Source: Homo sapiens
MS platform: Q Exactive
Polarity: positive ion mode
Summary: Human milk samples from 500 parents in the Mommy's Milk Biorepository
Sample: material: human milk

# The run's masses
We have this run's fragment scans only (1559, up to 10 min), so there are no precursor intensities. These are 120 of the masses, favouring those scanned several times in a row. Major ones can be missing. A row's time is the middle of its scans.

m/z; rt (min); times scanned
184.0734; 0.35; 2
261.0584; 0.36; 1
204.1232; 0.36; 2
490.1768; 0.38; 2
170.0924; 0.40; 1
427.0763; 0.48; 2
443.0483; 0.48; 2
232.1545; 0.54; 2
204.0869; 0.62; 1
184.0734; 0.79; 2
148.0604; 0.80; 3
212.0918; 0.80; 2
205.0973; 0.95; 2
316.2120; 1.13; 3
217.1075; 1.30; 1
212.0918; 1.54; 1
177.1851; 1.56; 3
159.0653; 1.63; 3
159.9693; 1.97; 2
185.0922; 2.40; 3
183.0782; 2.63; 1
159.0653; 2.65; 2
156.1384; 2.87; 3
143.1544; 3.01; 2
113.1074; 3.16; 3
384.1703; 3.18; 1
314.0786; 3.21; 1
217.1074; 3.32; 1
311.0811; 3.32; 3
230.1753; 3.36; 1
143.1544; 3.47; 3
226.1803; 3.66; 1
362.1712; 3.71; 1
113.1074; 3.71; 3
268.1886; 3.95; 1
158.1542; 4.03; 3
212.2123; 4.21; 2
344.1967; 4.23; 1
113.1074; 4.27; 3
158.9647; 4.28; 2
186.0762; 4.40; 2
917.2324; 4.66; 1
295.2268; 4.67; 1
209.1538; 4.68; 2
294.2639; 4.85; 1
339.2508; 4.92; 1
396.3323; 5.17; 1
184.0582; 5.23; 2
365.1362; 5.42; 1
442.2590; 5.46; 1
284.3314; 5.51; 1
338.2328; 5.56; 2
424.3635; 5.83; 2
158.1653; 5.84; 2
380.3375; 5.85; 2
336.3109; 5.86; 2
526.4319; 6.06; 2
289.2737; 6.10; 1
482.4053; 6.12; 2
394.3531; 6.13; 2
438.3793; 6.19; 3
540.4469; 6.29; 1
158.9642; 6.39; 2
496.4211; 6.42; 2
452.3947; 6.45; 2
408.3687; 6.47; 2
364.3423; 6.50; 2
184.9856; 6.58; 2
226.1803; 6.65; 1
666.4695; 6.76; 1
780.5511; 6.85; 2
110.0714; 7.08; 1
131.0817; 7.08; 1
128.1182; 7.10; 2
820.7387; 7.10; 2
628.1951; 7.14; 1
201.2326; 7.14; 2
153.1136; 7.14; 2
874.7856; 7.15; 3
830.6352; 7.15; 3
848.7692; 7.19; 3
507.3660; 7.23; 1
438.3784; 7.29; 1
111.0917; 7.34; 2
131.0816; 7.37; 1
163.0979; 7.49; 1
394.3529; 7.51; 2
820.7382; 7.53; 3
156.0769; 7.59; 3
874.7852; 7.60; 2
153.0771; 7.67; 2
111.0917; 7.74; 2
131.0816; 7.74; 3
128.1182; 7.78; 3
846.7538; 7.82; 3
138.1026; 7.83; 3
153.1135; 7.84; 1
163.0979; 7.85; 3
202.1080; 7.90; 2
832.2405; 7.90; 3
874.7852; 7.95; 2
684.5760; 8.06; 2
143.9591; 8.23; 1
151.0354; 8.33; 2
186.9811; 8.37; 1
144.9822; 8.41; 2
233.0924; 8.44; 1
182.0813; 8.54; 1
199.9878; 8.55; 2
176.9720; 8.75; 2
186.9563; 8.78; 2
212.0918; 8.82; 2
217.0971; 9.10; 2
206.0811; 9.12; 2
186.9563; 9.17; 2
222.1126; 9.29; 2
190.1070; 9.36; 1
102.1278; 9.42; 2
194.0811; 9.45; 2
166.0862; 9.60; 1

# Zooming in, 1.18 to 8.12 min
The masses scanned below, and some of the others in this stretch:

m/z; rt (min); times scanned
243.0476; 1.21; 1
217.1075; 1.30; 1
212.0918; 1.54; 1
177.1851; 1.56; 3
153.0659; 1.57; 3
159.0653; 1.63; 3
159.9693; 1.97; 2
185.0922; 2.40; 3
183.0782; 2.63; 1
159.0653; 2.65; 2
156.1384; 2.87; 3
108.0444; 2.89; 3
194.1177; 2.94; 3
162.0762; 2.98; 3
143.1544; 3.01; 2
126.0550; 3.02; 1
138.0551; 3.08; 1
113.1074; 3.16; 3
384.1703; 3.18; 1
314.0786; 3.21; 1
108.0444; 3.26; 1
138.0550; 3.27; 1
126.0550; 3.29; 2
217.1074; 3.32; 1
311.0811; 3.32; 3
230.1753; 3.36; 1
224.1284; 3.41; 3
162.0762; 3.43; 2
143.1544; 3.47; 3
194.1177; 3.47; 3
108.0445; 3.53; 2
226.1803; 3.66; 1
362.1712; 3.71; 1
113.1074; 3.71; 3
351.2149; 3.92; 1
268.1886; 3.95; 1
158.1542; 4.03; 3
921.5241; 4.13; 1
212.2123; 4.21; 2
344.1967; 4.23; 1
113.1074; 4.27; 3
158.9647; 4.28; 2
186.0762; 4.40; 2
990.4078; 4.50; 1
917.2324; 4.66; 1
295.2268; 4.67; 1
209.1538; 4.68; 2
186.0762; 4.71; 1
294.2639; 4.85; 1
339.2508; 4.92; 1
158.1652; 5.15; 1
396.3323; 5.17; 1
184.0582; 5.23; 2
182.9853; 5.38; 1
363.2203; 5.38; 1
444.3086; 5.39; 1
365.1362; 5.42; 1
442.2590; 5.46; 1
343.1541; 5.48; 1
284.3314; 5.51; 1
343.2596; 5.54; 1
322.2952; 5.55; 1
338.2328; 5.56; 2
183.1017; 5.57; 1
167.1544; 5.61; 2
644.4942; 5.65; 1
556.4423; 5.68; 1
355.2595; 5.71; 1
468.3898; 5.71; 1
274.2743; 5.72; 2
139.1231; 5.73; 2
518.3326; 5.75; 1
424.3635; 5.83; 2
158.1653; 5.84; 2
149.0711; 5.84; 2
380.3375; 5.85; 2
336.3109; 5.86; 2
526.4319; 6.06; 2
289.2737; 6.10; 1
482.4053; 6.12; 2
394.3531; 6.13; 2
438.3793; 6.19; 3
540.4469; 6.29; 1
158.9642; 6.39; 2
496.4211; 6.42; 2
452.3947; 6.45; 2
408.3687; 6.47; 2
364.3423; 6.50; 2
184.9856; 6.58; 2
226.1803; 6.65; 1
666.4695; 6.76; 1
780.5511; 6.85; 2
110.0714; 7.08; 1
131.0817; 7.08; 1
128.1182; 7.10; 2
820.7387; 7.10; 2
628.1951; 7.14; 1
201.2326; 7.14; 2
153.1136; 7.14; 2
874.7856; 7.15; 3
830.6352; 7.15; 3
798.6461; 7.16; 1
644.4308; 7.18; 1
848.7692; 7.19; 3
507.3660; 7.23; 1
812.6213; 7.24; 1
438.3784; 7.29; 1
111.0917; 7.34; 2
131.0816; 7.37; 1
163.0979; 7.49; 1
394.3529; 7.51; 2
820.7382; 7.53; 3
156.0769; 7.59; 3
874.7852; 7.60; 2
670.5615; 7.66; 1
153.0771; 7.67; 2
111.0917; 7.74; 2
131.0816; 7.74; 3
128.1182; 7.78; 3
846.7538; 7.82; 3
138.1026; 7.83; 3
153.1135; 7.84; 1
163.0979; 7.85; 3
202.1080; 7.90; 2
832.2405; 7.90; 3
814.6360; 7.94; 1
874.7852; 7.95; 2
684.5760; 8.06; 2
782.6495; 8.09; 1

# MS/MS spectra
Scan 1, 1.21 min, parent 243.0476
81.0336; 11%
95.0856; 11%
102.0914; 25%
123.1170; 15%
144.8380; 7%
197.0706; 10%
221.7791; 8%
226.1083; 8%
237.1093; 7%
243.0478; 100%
Ion formula probably C8H12NaO7+. This ion alone may not settle the call.

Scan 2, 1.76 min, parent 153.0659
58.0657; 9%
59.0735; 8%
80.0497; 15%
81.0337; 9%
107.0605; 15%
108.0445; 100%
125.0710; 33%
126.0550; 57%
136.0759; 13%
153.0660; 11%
Likely formula C7H8N2O2 ([M+H]+, ion C7H9N2O2+).
Peak formulas, by exact mass: 80.0497 = C5H6N+ loss of C2H3NO2; 81.0337 = C5H5O+ loss of C2H4N2O; 107.0605 = C6H7N2+ loss of CH2O2; 108.0445 = C6H6NO+ loss of CH3NO; 125.0710 = C6H9N2O+ loss of CO; 126.0550 = C6H8NO2+ loss of HCN; 153.0660 = precursor

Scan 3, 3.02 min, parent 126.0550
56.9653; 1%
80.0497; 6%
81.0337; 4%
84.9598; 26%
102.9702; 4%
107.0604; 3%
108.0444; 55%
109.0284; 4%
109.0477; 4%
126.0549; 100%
Likely formula C6H7NO2 ([M+H]+, ion C6H8NO2+). Class: Phenols.
Peak formulas, by exact mass: 80.0497 = C5H6N+ loss of CH2O2; 81.0337 = C5H5O+ loss of CH3NO; 108.0444 = C6H6NO+ loss of H2O; 109.0284 = C6H5O2+ loss of NH3; 126.0549 = precursor
Candidates for C6H7NO2 [M+H]+, with the chance of each: 4-aminobenzene-1,3-diol, Nc1ccc(O)cc1O (11%); 4-Aminocatechol, Nc1ccc(O)c(O)c1 (11%); 3-aminobenzene-1,2-diol, Nc1cccc(O)c1O (7%); 2-aminobenzene-1,3-diol, Nc1c(O)cccc1O (5%); aminohydroquinone, Nc1cc(O)ccc1O (4%); none of these (62%)

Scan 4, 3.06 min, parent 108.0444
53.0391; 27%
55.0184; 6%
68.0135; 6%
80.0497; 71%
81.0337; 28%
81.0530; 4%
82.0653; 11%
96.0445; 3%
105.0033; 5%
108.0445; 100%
Composition C6H6NO+; not identified further.
Peak formulas, by exact mass: 53.0391 = C4H5+ loss of C2HNO; 55.0184 = C3H3O+ loss of C3H3N; 68.0135 = C3H2NO+ loss of C3H4; 80.0497 = C5H6N+ loss of CO; 81.0337 = C5H5O+ loss of HCN; 108.0445 = precursor
Candidates, with the chance of each: 3-amino-4-hydroxycyclohexa-2,5-dien-1-one, NC1=CC(=O)C=CC1O as [M+H-H2O]+ (18%); Pyridine-3-carbaldehyde, O=Cc1cccnc1 as [M+H]+ (5%); none of these (77%)

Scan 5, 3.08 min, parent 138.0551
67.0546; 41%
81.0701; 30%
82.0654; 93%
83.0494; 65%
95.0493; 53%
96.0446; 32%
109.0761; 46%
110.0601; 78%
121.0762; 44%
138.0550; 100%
Composition C7H8NO2+; not identified further.
Peak formulas, by exact mass: 67.0546 = C5H7+ loss of C2HNO2; 82.0654 = C5H8N+ loss of C2O2; 83.0494 = C5H7O+ loss of C2HNO; 95.0493 = C6H7O+ loss of HNCO; 96.0446 = C5H6NO+ loss of C2H2O; 110.0601 = C6H8NO+ loss of CO; 138.0550 = precursor

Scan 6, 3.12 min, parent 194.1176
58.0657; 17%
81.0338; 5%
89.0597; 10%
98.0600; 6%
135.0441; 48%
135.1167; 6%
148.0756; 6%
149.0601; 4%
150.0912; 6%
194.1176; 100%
Composition C11H16NO2+; not identified further.
Peak formulas, by exact mass: 58.0657 = C3H8N+; 81.0338 = C5H5O+; 98.0600 = C5H8NO+ loss of C6H8O; 135.0441 = C8H7O2+ loss of C3H9N; 135.1167 = C10H15+ loss of CHNO2; 148.0756 = C9H10NO+ loss of C2H6O; 149.0601 = C9H9O2+ loss of C2H7N; 150.0912 = C9H12NO+ loss of C2H4O; 194.1176 = precursor
Candidates, with the chance of each: (3-carboxyphenyl)methyl-trimethylazanium, C[N+](C)(C)Cc1cccc(C(=O)O)c1 as [M]+ (22%); (4-carboxyphenyl)methyl-trimethylazanium, C[N+](C)(C)Cc1ccc(C(=O)O)cc1 as [M]+ (15%); 1,3-Benzodioxolylbutanamine, CCC(N)Cc1ccc2c(c1)OCO2 as [M+H]+ (8%); C[N+](C)(C)Cc1ccc2c(c1)OCO2 as [M]+ (in silico) (3%); none of these (52%)

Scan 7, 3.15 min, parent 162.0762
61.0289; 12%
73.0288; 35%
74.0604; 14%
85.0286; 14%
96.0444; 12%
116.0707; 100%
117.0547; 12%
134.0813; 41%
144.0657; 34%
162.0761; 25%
Composition C6H12NO4+; not identified further.
Peak formulas, by exact mass: 61.0289 = C2H5O2+; 73.0288 = C3H5O2+ loss of C3H7NO2; 74.0604 = C3H8NO+ loss of C3H4O3; 85.0286 = C4H5O2+ loss of C2H7NO2; 96.0444 = C5H6NO+; 116.0707 = C5H10NO2+ loss of CH2O2; 117.0547 = C5H9O3+ loss of CH3NO; 134.0813 = C5H12NO3+ loss of CO; 144.0657 = C6H10NO3+ loss of H2O; 162.0761 = precursor

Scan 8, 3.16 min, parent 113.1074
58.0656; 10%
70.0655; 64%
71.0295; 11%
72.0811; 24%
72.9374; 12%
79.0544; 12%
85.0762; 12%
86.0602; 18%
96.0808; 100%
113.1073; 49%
Composition C6H13N2+; not identified further.
Peak formulas, by exact mass: 58.0656 = C3H8N+ loss of C3H5N; 70.0655 = C4H8N+ loss of C2H5N; 72.0811 = C4H10N+ loss of C2H3N; 85.0762 = C4H9N2+ loss of C2H4; 96.0808 = C6H10N+ loss of NH3; 113.1073 = precursor

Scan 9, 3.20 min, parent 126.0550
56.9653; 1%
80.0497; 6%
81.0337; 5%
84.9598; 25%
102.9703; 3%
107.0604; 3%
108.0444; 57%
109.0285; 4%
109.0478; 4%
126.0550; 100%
Likely formula C6H7NO2 ([M+H]+, ion C6H8NO2+). Class: Phenols.
Peak formulas, by exact mass: 80.0497 = C5H6N+ loss of CH2O2; 81.0337 = C5H5O+ loss of CH3NO; 108.0444 = C6H6NO+ loss of H2O; 109.0285 = C6H5O2+ loss of NH3; 126.0550 = precursor
Candidates for C6H7NO2 [M+H]+, with the chance of each: 4-aminobenzene-1,3-diol, Nc1ccc(O)cc1O (11%); 4-Aminocatechol, Nc1ccc(O)c(O)c1 (11%); 3-aminobenzene-1,2-diol, Nc1cccc(O)c1O (7%); 2-aminobenzene-1,3-diol, Nc1c(O)cccc1O (5%); aminohydroquinone, Nc1cc(O)ccc1O (4%); none of these (62%)

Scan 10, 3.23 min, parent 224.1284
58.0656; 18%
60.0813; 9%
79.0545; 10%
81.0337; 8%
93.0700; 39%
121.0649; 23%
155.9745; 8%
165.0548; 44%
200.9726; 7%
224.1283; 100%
Composition C12H18NO3+; not identified further.
Peak formulas, by exact mass: 58.0656 = C3H8N+; 60.0813 = C3H10N+; 79.0545 = C6H7+; 81.0337 = C5H5O+; 93.0700 = C7H9+; 121.0649 = C8H9O+; 165.0548 = C9H9O3+ loss of C3H9N; 224.1283 = precursor

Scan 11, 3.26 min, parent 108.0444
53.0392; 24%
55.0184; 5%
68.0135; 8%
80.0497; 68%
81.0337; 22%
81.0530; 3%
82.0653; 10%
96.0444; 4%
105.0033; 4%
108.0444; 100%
Composition C6H6NO+; not identified further.
Peak formulas, by exact mass: 53.0392 = C4H5+ loss of C2HNO; 55.0184 = C3H3O+ loss of C3H3N; 68.0135 = C3H2NO+ loss of C3H4; 80.0497 = C5H6N+ loss of CO; 81.0337 = C5H5O+ loss of HCN; 108.0444 = precursor
Candidates, with the chance of each: 3-amino-4-hydroxycyclohexa-2,5-dien-1-one, NC1=CC(=O)C=CC1O as [M+H-H2O]+ (18%); Pyridine-3-carbaldehyde, O=Cc1cccnc1 as [M+H]+ (5%); none of these (77%)

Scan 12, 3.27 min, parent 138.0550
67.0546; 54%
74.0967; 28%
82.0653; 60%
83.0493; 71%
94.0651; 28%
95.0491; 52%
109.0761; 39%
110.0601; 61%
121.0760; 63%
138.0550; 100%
Composition C7H8NO2+; not identified further.
Peak formulas, by exact mass: 67.0546 = C5H7+ loss of C2HNO2; 82.0653 = C5H8N+ loss of C2O2; 83.0493 = C5H7O+ loss of C2HNO; 94.0651 = C6H8N+ loss of CO2; 95.0491 = C6H7O+ loss of HNCO; 110.0601 = C6H8NO+ loss of CO; 138.0550 = precursor

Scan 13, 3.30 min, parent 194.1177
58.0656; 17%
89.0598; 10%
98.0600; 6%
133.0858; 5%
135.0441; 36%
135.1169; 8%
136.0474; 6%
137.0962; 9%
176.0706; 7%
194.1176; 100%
Composition C11H16NO2+; not identified further.
Peak formulas, by exact mass: 58.0656 = C3H8N+; 98.0600 = C5H8NO+ loss of C6H8O; 135.0441 = C8H7O2+ loss of C3H9N; 135.1169 = C10H15+ loss of CHNO2; 137.0962 = C9H13O+ loss of C2H3NO; 194.1176 = precursor
Candidates, with the chance of each: 1,3-Benzodioxolylbutanamine, CCC(N)Cc1ccc2c(c1)OCO2 as [M+H]+ (16%); (4-carboxyphenyl)methyl-trimethylazanium, C[N+](C)(C)Cc1ccc(C(=O)O)cc1 as [M]+ (14%); (3-carboxyphenyl)methyl-trimethylazanium, C[N+](C)(C)Cc1cccc(C(=O)O)c1 as [M]+ (14%); none of these (56%)

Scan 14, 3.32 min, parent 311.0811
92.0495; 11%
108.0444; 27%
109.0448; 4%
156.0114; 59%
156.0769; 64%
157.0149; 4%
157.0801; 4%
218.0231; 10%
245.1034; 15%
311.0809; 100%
Putatively Sulfadimethoxine (C12H14N4O4S, [M+H]+): S(=O)(=O)(Nc1cc(OC)nc(OC)n1)c1ccc(N)cc1 The isomer Sulfadoxine (COc1ncnc(NS(=O)(=O)c2ccc(N)cc2)c1OC) fits about as well. Belongs to Benzene and substituted derivatives.
Peak formulas, by exact mass: 92.0495 = C6H6N+; 108.0444 = C6H6NO+; 156.0114 = C6H6NO2S+; 156.0769 = C6H10N3O2+; 218.0231 = C6H8N3O4S+ loss of C6H7N; 245.1034 = C12H13N4O2+ loss of H2O2S; 311.0809 = precursor

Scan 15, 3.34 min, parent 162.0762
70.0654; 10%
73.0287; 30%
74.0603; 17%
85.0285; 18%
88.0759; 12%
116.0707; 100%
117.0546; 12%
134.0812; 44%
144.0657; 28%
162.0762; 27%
Composition C6H12NO4+; not identified further.
Peak formulas, by exact mass: 70.0654 = C4H8N+ loss of C2H4O4; 73.0287 = C3H5O2+ loss of C3H7NO2; 74.0603 = C3H8NO+ loss of C3H4O3; 85.0285 = C4H5O2+ loss of C2H7NO2; 88.0759 = C4H10NO+ loss of C2H2O3; 116.0707 = C5H10NO2+ loss of CH2O2; 117.0546 = C5H9O3+ loss of CH3NO; 134.0812 = C5H12NO3+ loss of CO; 144.0657 = C6H10NO3+ loss of H2O; 162.0762 = precursor

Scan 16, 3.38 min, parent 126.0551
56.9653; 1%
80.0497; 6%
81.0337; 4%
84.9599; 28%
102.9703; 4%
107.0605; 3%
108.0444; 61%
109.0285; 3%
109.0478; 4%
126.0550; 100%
Likely formula C6H7NO2 ([M+H]+, ion C6H8NO2+). Class: Phenols.
Peak formulas, by exact mass: 80.0497 = C5H6N+ loss of CH2O2; 81.0337 = C5H5O+ loss of CH3NO; 108.0444 = C6H6NO+ loss of H2O; 109.0285 = C6H5O2+ loss of NH3; 126.0550 = precursor
Candidates for C6H7NO2 [M+H]+, with the chance of each: 4-aminobenzene-1,3-diol, Nc1ccc(O)cc1O (6%); 4-Aminocatechol, Nc1ccc(O)c(O)c1 (6%); 3-aminobenzene-1,2-diol, Nc1cccc(O)c1O (6%); 2-aminobenzene-1,3-diol, Nc1c(O)cccc1O (5%); aminohydroquinone, Nc1cc(O)ccc1O (4%); none of these (73%)

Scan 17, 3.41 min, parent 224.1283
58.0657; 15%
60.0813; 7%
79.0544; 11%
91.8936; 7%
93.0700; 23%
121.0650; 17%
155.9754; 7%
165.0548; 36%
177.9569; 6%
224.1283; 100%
Composition C12H18NO3+; not identified further.
Peak formulas, by exact mass: 58.0657 = C3H8N+; 60.0813 = C3H10N+; 79.0544 = C6H7+; 93.0700 = C7H9+; 121.0650 = C8H9O+; 165.0548 = C9H9O3+ loss of C3H9N; 224.1283 = precursor

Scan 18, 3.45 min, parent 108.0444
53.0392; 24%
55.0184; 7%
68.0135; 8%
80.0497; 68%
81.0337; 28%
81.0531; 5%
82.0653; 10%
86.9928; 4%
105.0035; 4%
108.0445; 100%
Composition C6H6NO+; not identified further.
Peak formulas, by exact mass: 53.0392 = C4H5+ loss of C2HNO; 55.0184 = C3H3O+ loss of C3H3N; 68.0135 = C3H2NO+ loss of C3H4; 80.0497 = C5H6N+ loss of CO; 81.0337 = C5H5O+ loss of HCN; 108.0445 = precursor
Candidates, with the chance of each: 3-amino-4-hydroxycyclohexa-2,5-dien-1-one, NC1=CC(=O)C=CC1O as [M+H-H2O]+ (18%); Pyridine-3-carbaldehyde, O=Cc1cccnc1 as [M+H]+ (5%); none of these (77%)

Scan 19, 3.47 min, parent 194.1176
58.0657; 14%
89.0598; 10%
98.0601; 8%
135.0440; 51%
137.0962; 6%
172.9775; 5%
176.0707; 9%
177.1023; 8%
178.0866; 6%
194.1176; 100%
Composition C11H16NO2+; not identified further.
Peak formulas, by exact mass: 58.0657 = C3H8N+; 98.0601 = C5H8NO+ loss of C6H8O; 135.0440 = C8H7O2+ loss of C3H9N; 137.0962 = C9H13O+ loss of C2H3NO; 178.0866 = C10H12NO2+ loss of CH4; 194.1176 = precursor
Candidates, with the chance of each: (3-carboxyphenyl)methyl-trimethylazanium, C[N+](C)(C)Cc1cccc(C(=O)O)c1 as [M]+ (21%); (4-carboxyphenyl)methyl-trimethylazanium, C[N+](C)(C)Cc1ccc(C(=O)O)cc1 as [M]+ (15%); 1,3-Benzodioxolylbutanamine, CCC(N)Cc1ccc2c(c1)OCO2 as [M+H]+ (8%); C[N+](C)(C)Cc1ccc2c(c1)OCO2 as [M]+ (in silico) (3%); none of these (53%)

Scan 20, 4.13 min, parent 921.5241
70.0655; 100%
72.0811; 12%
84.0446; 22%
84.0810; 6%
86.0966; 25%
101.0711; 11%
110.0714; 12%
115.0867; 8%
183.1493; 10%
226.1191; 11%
Low-mass fragments fit 115.0867 C5H11N2O+, 110.0714 C5H8N3+, 101.0711 C4H9N2O+, 86.0966 C5H12N+, 84.0810 C5H10N+, 84.0446 C4H6NO+, 72.0811 C4H10N+, 70.0655 C4H8N+. Possible markers: 86.0966 (leucine or isoleucine immonium), 84.0446 (glutamate or glutamine fragment), 70.0655 (proline immonium).

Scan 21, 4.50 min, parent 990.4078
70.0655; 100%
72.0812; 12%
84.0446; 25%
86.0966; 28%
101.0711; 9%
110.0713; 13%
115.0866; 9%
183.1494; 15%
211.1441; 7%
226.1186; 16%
Low-mass fragments fit 115.0866 C5H11N2O+, 110.0713 C5H8N3+, 101.0711 C4H9N2O+, 86.0966 C5H12N+, 84.0446 C4H6NO+, 72.0812 C4H10N+, 70.0655 C4H8N+. Possible markers: 86.0966 (leucine or isoleucine immonium), 84.0446 (glutamate or glutamine fragment), 70.0655 (proline immonium).

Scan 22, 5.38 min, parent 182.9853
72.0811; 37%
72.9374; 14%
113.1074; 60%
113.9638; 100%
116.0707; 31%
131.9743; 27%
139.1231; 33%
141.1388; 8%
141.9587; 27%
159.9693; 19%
Reads as inorganic or metal-containing ion.

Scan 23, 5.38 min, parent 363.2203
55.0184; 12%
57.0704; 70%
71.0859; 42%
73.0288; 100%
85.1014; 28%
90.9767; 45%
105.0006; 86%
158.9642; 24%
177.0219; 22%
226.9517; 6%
Ion formula probably C18H35O5S+.
Peak formulas, by exact mass: 55.0184 = C3H3O+; 57.0704 = C4H9+; 71.0859 = C5H11+; 73.0288 = C3H5O2+; 85.1014 = C6H13+; 105.0006 = C3H5O2S+; 177.0219 = C6H9O4S+
Candidates for C18H34O5S [M+H]+, with the chance of each: CCCCCCCCCCCCOC(=O)CCS(=O)CCC(=O)O (in silico) (17%); none of these (83%)

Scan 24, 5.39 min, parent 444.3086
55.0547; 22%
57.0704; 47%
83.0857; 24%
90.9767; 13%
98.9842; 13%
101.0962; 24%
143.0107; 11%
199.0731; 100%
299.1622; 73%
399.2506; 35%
Likely formula C20H43O7P ([M+NH4]+, ion C20H47NO7P+).
Peak formulas, by exact mass: 55.0547 = C4H7+; 57.0704 = C4H9+; 83.0857 = C6H11+; 98.9842 = H4O4P+; 101.0962 = C6H13O+; 143.0107 = C2H8O5P+; 199.0731 = C6H16O5P+; 299.1622 = C12H28O6P+; 399.2506 = C18H40O7P+ loss of C2H7N

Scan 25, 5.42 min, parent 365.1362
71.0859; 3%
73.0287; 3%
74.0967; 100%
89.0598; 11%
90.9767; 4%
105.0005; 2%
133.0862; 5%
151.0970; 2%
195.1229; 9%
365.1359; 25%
Composition C20H22NaO5+; not identified further. This ion alone may not settle the call. Some main peaks are unassigned, so the spectrum may be mixed.

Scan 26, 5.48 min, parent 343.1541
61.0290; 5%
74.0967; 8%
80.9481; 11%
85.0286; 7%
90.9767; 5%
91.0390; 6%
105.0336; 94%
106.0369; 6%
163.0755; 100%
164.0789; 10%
[M+H]+ of C20H22O5; best candidate, uncertain: Di(propylene glycol) dibenzoate, CC(COCC(C)OC(=O)c1ccccc1)OC(=O)c1ccccc1. Class: Benzene and substituted derivatives.
Peak formulas, by exact mass: 61.0290 = C2H5O2+; 85.0286 = C4H5O2+; 91.0390 = C3H7O3+; 105.0336 = C7H5O+; 163.0755 = C10H11O2+
Candidates for C20H22O5 [M+H]+, with the chance of each: Di(propylene glycol) dibenzoate, CC(COCC(C)OC(=O)c1ccccc1)OC(=O)c1ccccc1 (58%); 2-(2-benzoyloxypropoxy)propyl benzoate, CC(COC(=O)c1ccccc1)OCC(C)OC(=O)c1ccccc1 (11%); 3-(3-benzoyloxypropoxy)propyl benzoate, O=C(OCCCOCCCOC(=O)c1ccccc1)c1ccccc1 (10%); 2-(1-benzoyloxypropan-2-yloxy)propyl benzoate, CC(COC(=O)c1ccccc1)OC(C)COC(=O)c1ccccc1 (9%); none of these (12%)

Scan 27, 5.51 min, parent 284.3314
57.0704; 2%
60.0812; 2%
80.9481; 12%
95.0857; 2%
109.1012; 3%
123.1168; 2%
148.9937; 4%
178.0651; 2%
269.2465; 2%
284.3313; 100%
Ion formula probably C19H42N+. This scan alone may not settle the call.

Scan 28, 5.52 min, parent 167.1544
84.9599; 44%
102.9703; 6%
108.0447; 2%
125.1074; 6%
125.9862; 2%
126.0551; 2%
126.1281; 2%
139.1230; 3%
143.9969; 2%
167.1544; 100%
Ion formula probably C10H19N2+. Possibly formed in the source.

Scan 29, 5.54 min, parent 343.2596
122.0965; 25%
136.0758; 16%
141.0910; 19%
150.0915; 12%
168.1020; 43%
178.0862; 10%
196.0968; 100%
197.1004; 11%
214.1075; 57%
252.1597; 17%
Likely formula C18H31NO4 ([M+NH4]+, ion C18H35N2O4+).
Peak formulas, by exact mass: 122.0965 = C8H12N+; 136.0758 = C8H10NO+; 141.0910 = C8H13O2+; 150.0915 = C9H12NO+; 168.1020 = C9H14NO2+; 178.0862 = C10H12NO2+; 214.1075 = C10H16NO4+

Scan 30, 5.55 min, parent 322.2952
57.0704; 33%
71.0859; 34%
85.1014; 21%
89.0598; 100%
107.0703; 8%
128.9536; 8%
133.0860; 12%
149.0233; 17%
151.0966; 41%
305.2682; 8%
Likely 2-[2-(2-undecoxyethoxy)ethoxy]ethanol, CCCCCCCCCCCOCCOCCOCCO or a close isomer (C17H36O4, [M+NH4]+). Class: Organooxygen compounds.
Peak formulas, by exact mass: 57.0704 = C4H9+; 71.0859 = C5H11+; 85.1014 = C6H13+; 107.0703 = C4H11O3+; 151.0966 = C6H15O4+; 305.2682 = C17H37O4+ loss of NH3

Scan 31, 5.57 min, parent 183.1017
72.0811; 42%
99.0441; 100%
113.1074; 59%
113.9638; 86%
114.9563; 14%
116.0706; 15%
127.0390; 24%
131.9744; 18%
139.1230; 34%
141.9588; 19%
Reads as inorganic or metal-containing ion. This scan alone may not settle the call.

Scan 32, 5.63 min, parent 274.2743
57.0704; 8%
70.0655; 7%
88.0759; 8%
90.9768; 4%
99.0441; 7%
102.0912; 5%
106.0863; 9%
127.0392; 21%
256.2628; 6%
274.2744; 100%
Composition C16H36NO2+; not identified further. Class: Fatty Acyls.
Peak formulas, by exact mass: 57.0704 = C4H9+; 256.2628 = C16H34NO+ loss of H2O; 274.2744 = precursor

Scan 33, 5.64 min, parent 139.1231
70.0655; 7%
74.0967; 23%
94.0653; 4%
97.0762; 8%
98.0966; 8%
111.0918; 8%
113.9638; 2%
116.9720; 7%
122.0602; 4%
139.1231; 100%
Ion formula probably C8H15N2+.
Peak formulas, by exact mass: 70.0655 = C4H8N+ loss of C4H7N; 74.0967 = C4H12N+ loss of C4H3N; 94.0653 = C6H8N+ loss of C2H7N; 97.0762 = C5H9N2+ loss of C3H6; 98.0966 = C6H12N+ loss of C2H3N; 111.0918 = C6H11N2+ loss of C2H4; 139.1231 = precursor

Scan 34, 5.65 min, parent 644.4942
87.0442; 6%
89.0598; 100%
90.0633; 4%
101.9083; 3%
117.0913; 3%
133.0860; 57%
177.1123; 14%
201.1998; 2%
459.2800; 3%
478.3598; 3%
Likely formula C32H66O11 ([M+NH4]+, ion C32H70NO11+). Class: Organooxygen compounds.
Peak formulas, by exact mass: 87.0442 = C4H7O2+; 89.0598 = C4H9O2+; 133.0860 = C6H13O3+; 177.1123 = C8H17O4+
Candidates for C32H66O11 [M+NH4]+, with the chance of each: CCCCCCCCCCCCOCCOCCOCCOCCOCCOCCOCCOCCOCCOCCO (37%); CC(C)CC(C)CC(CC(C)C)OCCOCCOCCOCCOCCOCCOCCOCCOCCOCCO (6%); CCCCCCCCCCC(C)OCCOCCOCCOCCOCCOCCOCCOCCOCCOCCO (in silico) (4%); none of these (53%)

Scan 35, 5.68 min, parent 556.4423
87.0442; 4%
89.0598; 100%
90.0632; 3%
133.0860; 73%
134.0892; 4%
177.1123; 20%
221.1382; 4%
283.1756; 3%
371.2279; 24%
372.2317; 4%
Likely Octaethylene glycol monododecyl ether, CCCCCCCCCCCCOCCOCCOCCOCCOCCOCCOCCOCCO or a close isomer (C28H58O9, [M+NH4]+). Class: Organooxygen compounds.
Peak formulas, by exact mass: 87.0442 = C4H7O2+; 89.0598 = C4H9O2+; 133.0860 = C6H13O3+; 177.1123 = C8H17O4+; 371.2279 = C16H35O9+

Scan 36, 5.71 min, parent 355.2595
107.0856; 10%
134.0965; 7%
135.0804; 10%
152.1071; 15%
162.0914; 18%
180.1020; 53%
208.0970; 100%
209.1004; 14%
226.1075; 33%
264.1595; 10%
Likely formula C19H31NO4 ([M+NH4]+, ion C19H35N2O4+).
Peak formulas, by exact mass: 107.0856 = C8H11+; 134.0965 = C9H12N+; 135.0804 = C9H11O+; 152.1071 = C9H14NO+; 162.0914 = C10H12NO+; 180.1020 = C10H14NO2+; 226.1075 = C11H16NO4+

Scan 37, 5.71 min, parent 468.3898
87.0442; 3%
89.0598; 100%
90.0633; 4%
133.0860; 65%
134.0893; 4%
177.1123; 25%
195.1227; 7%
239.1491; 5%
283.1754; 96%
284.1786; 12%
Likely formula C24H50O7 ([M+NH4]+, ion C24H54NO7+). Class: Organooxygen compounds.
Peak formulas, by exact mass: 195.1227 = C8H19O5+; 239.1491 = C10H23O6+; 283.1754 = C12H27O7+
Candidates for C24H50O7 [M+NH4]+, with the chance of each: Hexaethylene glycol monododecyl ether, CCCCCCCCCCCCOCCOCCOCCOCCOCCOCCO (38%); CCCCCCCCCCC(C)OCCOCCOCCOCCOCCOCCO (in silico) (5%); none of these (57%)

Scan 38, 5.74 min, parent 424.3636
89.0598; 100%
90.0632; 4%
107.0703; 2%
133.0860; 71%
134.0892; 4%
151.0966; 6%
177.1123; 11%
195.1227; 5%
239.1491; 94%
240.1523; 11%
Likely Laureth-5, CCCCCCCCCCCCOCCOCCOCCOCCOCCO or a close isomer (C22H46O6, [M+NH4]+). Class: Organooxygen compounds.
Peak formulas, by exact mass: 151.0966 = C6H15O4+; 195.1227 = C8H19O5+; 239.1491 = C10H23O6+
Candidates for C22H46O6 [M+NH4]+, with the chance of each: Laureth-5, CCCCCCCCCCCCOCCOCCOCCOCCOCCO (49%); CCCCCCCCCCC(C)OCCOCCOCCOCCOCCO (17%); CCCCCCCCCC(CC)OCCOCCOCCOCCOCCO (9%); CCCCCCCC(CCCC)OCCOCCOCCOCCOCCO (4%); none of these (21%)

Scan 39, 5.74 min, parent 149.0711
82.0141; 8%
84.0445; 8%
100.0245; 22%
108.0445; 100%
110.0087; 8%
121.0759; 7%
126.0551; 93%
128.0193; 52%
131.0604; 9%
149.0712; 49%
Ion formula probably C8H9N2O+.

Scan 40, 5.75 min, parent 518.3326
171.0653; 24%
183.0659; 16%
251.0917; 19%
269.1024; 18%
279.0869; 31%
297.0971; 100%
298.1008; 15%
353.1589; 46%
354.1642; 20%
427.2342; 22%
Ion formula probably C26H48NO9+. This scan alone may not settle the call. Some main peaks are unassigned, so the spectrum may be mixed.

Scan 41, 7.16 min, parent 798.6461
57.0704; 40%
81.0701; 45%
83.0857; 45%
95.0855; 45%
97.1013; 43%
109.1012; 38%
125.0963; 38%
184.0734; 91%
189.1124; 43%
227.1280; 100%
Low-mass fragments fit 125.0963 C8H13O+, 109.1012 C8H13+, 97.1013 C7H13+, 95.0855 C7H11+, 83.0857 C6H11+, 81.0701 C6H9+.

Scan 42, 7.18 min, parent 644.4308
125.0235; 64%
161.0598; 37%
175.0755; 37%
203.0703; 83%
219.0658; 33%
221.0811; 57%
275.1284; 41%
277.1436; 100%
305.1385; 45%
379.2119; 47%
Low-mass fragments fit 125.0235 C6H5O3+.

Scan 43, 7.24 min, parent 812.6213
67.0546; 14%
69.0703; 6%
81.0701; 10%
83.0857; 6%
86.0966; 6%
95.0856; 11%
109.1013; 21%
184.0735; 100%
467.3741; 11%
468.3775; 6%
Low-mass fragments fit 109.1013 C8H13+, 95.0856 C7H11+, 86.0966 C5H12N+, 83.0857 C6H11+, 81.0701 C6H9+, 69.0703 C5H9+, 67.0546 C5H7+.

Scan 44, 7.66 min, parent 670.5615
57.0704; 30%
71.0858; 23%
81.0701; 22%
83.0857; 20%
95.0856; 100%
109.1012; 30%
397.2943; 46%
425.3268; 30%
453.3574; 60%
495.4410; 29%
Ion formula probably C39H76NO7+.
Peak formulas, by exact mass: 57.0704 = C4H9+; 71.0858 = C5H11+; 81.0701 = C6H9+; 83.0857 = C6H11+; 95.0856 = C7H11+; 109.1012 = C8H13+; 397.2943 = C23H41O5+; 425.3268 = C25H45O5+; 453.3574 = C27H49O5+; 495.4410 = C31H59O4+

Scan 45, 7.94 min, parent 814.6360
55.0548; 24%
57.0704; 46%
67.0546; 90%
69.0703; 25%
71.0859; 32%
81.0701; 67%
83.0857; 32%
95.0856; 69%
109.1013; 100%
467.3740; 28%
Low-mass fragments fit 109.1013 C8H13+, 95.0856 C7H11+, 83.0857 C6H11+, 81.0701 C6H9+, 71.0859 C5H11+, 69.0703 C5H9+, 67.0546 C5H7+.

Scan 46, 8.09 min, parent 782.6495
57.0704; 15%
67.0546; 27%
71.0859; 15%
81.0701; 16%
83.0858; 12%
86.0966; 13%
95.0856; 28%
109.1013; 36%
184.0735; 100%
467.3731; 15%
Low-mass fragments fit 109.1013 C8H13+, 95.0856 C7H11+, 86.0966 C5H12N+, 83.0858 C6H11+, 81.0701 C6H9+, 71.0859 C5H11+, 67.0546 C5H7+.

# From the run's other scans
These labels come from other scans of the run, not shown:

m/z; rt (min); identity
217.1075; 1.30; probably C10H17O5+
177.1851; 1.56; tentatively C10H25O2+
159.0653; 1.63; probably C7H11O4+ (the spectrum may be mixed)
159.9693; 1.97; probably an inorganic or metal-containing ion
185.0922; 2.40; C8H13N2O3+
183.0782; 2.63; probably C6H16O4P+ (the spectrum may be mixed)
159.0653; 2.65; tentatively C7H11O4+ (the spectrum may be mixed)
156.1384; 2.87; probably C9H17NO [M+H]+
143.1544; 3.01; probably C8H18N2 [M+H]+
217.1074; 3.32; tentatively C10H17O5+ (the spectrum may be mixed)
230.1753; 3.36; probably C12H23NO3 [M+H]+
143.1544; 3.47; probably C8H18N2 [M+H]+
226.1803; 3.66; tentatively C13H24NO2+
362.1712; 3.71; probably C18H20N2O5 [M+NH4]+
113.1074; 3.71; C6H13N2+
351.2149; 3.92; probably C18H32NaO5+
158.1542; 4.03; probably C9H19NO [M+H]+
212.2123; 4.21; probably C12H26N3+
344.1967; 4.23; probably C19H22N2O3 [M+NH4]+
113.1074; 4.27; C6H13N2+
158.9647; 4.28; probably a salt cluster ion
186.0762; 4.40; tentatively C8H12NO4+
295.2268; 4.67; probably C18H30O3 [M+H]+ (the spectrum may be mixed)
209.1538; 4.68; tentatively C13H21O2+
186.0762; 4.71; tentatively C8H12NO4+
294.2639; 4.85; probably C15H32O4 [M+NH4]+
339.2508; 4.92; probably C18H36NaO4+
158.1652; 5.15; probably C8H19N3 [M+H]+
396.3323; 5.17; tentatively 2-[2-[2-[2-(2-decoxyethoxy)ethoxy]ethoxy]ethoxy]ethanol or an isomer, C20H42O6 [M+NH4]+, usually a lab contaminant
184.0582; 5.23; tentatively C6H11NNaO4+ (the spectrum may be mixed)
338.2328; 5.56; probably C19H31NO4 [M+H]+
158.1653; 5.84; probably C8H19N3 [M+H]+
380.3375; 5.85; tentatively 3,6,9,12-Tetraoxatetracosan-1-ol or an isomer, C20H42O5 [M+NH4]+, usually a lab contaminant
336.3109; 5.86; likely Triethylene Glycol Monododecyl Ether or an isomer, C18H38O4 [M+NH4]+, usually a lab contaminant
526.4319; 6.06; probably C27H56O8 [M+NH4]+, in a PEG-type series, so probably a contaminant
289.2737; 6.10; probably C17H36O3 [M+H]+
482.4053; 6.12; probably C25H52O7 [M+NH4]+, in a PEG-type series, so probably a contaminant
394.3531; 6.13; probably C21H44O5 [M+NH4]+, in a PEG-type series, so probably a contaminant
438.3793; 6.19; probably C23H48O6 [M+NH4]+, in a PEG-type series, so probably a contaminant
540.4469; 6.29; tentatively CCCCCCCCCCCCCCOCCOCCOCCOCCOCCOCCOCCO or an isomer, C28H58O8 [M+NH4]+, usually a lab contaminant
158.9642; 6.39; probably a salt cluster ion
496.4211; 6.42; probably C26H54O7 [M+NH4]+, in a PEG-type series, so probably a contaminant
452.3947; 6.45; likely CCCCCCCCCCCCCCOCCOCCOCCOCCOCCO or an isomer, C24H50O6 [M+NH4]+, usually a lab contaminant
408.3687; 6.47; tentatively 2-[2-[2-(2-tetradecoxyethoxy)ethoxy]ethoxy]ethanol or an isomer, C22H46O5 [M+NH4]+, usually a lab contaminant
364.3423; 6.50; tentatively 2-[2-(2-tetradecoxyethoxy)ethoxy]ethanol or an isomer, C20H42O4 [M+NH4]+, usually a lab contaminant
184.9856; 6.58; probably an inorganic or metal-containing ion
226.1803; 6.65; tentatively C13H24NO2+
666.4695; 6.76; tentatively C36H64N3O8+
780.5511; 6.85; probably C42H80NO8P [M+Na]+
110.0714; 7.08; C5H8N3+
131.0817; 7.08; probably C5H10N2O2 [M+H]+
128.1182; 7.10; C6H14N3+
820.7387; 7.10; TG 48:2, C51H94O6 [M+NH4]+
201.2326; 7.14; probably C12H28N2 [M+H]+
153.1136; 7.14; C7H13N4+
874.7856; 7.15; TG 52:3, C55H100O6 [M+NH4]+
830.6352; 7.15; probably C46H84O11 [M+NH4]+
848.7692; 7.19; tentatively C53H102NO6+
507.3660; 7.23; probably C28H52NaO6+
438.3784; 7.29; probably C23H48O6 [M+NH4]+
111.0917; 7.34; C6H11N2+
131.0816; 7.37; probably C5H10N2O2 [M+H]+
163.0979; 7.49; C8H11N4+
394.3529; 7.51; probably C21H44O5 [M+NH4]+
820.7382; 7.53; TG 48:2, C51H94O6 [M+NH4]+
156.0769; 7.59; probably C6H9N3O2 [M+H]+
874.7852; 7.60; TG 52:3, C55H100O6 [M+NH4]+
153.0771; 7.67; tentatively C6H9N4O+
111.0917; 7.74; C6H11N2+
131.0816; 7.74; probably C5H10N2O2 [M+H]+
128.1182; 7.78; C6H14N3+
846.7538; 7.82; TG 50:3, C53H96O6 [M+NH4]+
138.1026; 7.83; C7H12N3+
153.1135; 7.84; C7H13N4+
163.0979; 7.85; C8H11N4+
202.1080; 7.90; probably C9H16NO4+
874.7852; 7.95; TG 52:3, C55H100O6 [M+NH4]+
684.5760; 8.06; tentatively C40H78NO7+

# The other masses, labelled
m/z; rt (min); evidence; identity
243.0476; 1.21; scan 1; tentatively C8H12NaO7+
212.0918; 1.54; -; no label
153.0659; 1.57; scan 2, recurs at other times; probably C7H8N2O2 [M+H]+ (perhaps background, or a peak's tail)
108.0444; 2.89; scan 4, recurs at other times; C6H6NO+ (perhaps background, or a peak's tail)
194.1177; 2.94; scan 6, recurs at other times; C11H16NO2+ (perhaps background, or a peak's tail)
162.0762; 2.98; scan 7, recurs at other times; C6H12NO4+ (perhaps background, or a peak's tail)
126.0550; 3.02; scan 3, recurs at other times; probably C6H7NO2 [M+H]+ (perhaps background, or a peak's tail)
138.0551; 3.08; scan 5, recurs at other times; C7H8NO2+ (perhaps background, or a peak's tail)
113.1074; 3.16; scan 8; C6H13N2+
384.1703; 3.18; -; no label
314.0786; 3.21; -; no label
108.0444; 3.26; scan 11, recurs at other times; C6H6NO+ (perhaps background, or a peak's tail)
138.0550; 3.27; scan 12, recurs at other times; C7H8NO2+ (perhaps background, or a peak's tail)
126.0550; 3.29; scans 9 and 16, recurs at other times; probably C6H7NO2 [M+H]+ (perhaps background, or a peak's tail)
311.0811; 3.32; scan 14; putatively Sulfadimethoxine or an isomer, C12H14N4O4S [M+H]+, often an added standard
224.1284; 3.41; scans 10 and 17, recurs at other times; C12H18NO3+ (perhaps background, or a peak's tail)
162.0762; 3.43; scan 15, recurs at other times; C6H12NO4+ (perhaps background, or a peak's tail)
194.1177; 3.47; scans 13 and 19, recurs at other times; C11H16NO2+ (perhaps background, or a peak's tail)
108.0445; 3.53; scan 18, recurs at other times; C6H6NO+ (perhaps background, or a peak's tail)
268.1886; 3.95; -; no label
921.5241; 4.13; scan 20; no label
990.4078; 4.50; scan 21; no label
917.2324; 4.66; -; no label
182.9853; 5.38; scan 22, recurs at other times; probably an inorganic or metal-containing ion (perhaps background, or a peak's tail)
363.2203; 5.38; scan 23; tentatively C18H35O5S+
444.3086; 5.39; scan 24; probably C20H43O7P [M+NH4]+
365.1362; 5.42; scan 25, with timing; probably [M+Na]+ of the molecule that gives 343.1541 (tentatively Di(propylene glycol) dibenzoate), usually a lab contaminant
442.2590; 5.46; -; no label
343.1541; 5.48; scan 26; tentatively Di(propylene glycol) dibenzoate, C20H22O5 [M+H]+, usually a lab contaminant
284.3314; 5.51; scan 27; tentatively C19H42N+
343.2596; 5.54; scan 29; probably C18H31NO4 [M+NH4]+
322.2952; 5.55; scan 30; likely 2-[2-(2-undecoxyethoxy)ethoxy]ethanol or an isomer, C17H36O4 [M+NH4]+, usually a lab contaminant
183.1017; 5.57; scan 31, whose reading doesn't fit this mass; no label
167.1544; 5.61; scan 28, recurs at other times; tentatively C10H19N2+ (perhaps background, or a peak's tail)
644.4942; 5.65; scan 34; probably C32H66O11 [M+NH4]+
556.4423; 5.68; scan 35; likely Octaethylene glycol monododecyl ether or an isomer, C28H58O9 [M+NH4]+, usually a lab contaminant
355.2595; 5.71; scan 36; probably C19H31NO4 [M+NH4]+
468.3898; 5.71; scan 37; probably C24H50O7 [M+NH4]+, in a PEG-type series, so probably a contaminant
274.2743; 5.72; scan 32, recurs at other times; C16H36NO2+ (perhaps background, or a peak's tail)
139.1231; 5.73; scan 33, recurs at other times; tentatively C8H15N2+ (perhaps background, or a peak's tail)
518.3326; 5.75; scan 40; tentatively C26H48NO9+ (the spectrum may be mixed)
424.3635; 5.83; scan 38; likely Laureth-5 or an isomer, C22H46O6 [M+NH4]+, usually a lab contaminant
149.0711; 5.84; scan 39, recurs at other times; tentatively C8H9N2O+ (perhaps background, or a peak's tail)
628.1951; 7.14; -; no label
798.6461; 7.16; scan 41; no label
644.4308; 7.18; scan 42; no label
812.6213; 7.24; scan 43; no label
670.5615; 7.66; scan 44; tentatively C39H76NO7+
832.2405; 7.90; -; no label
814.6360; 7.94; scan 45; no label
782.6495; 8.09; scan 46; no label

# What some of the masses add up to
- At 5.48 min, 2 masses probably come from one molecule, tentatively Di(propylene glycol) dibenzoate (C20H22O5), usually a lab contaminant: 343.1541 [M+H]+ and 365.1362 [M+Na]+.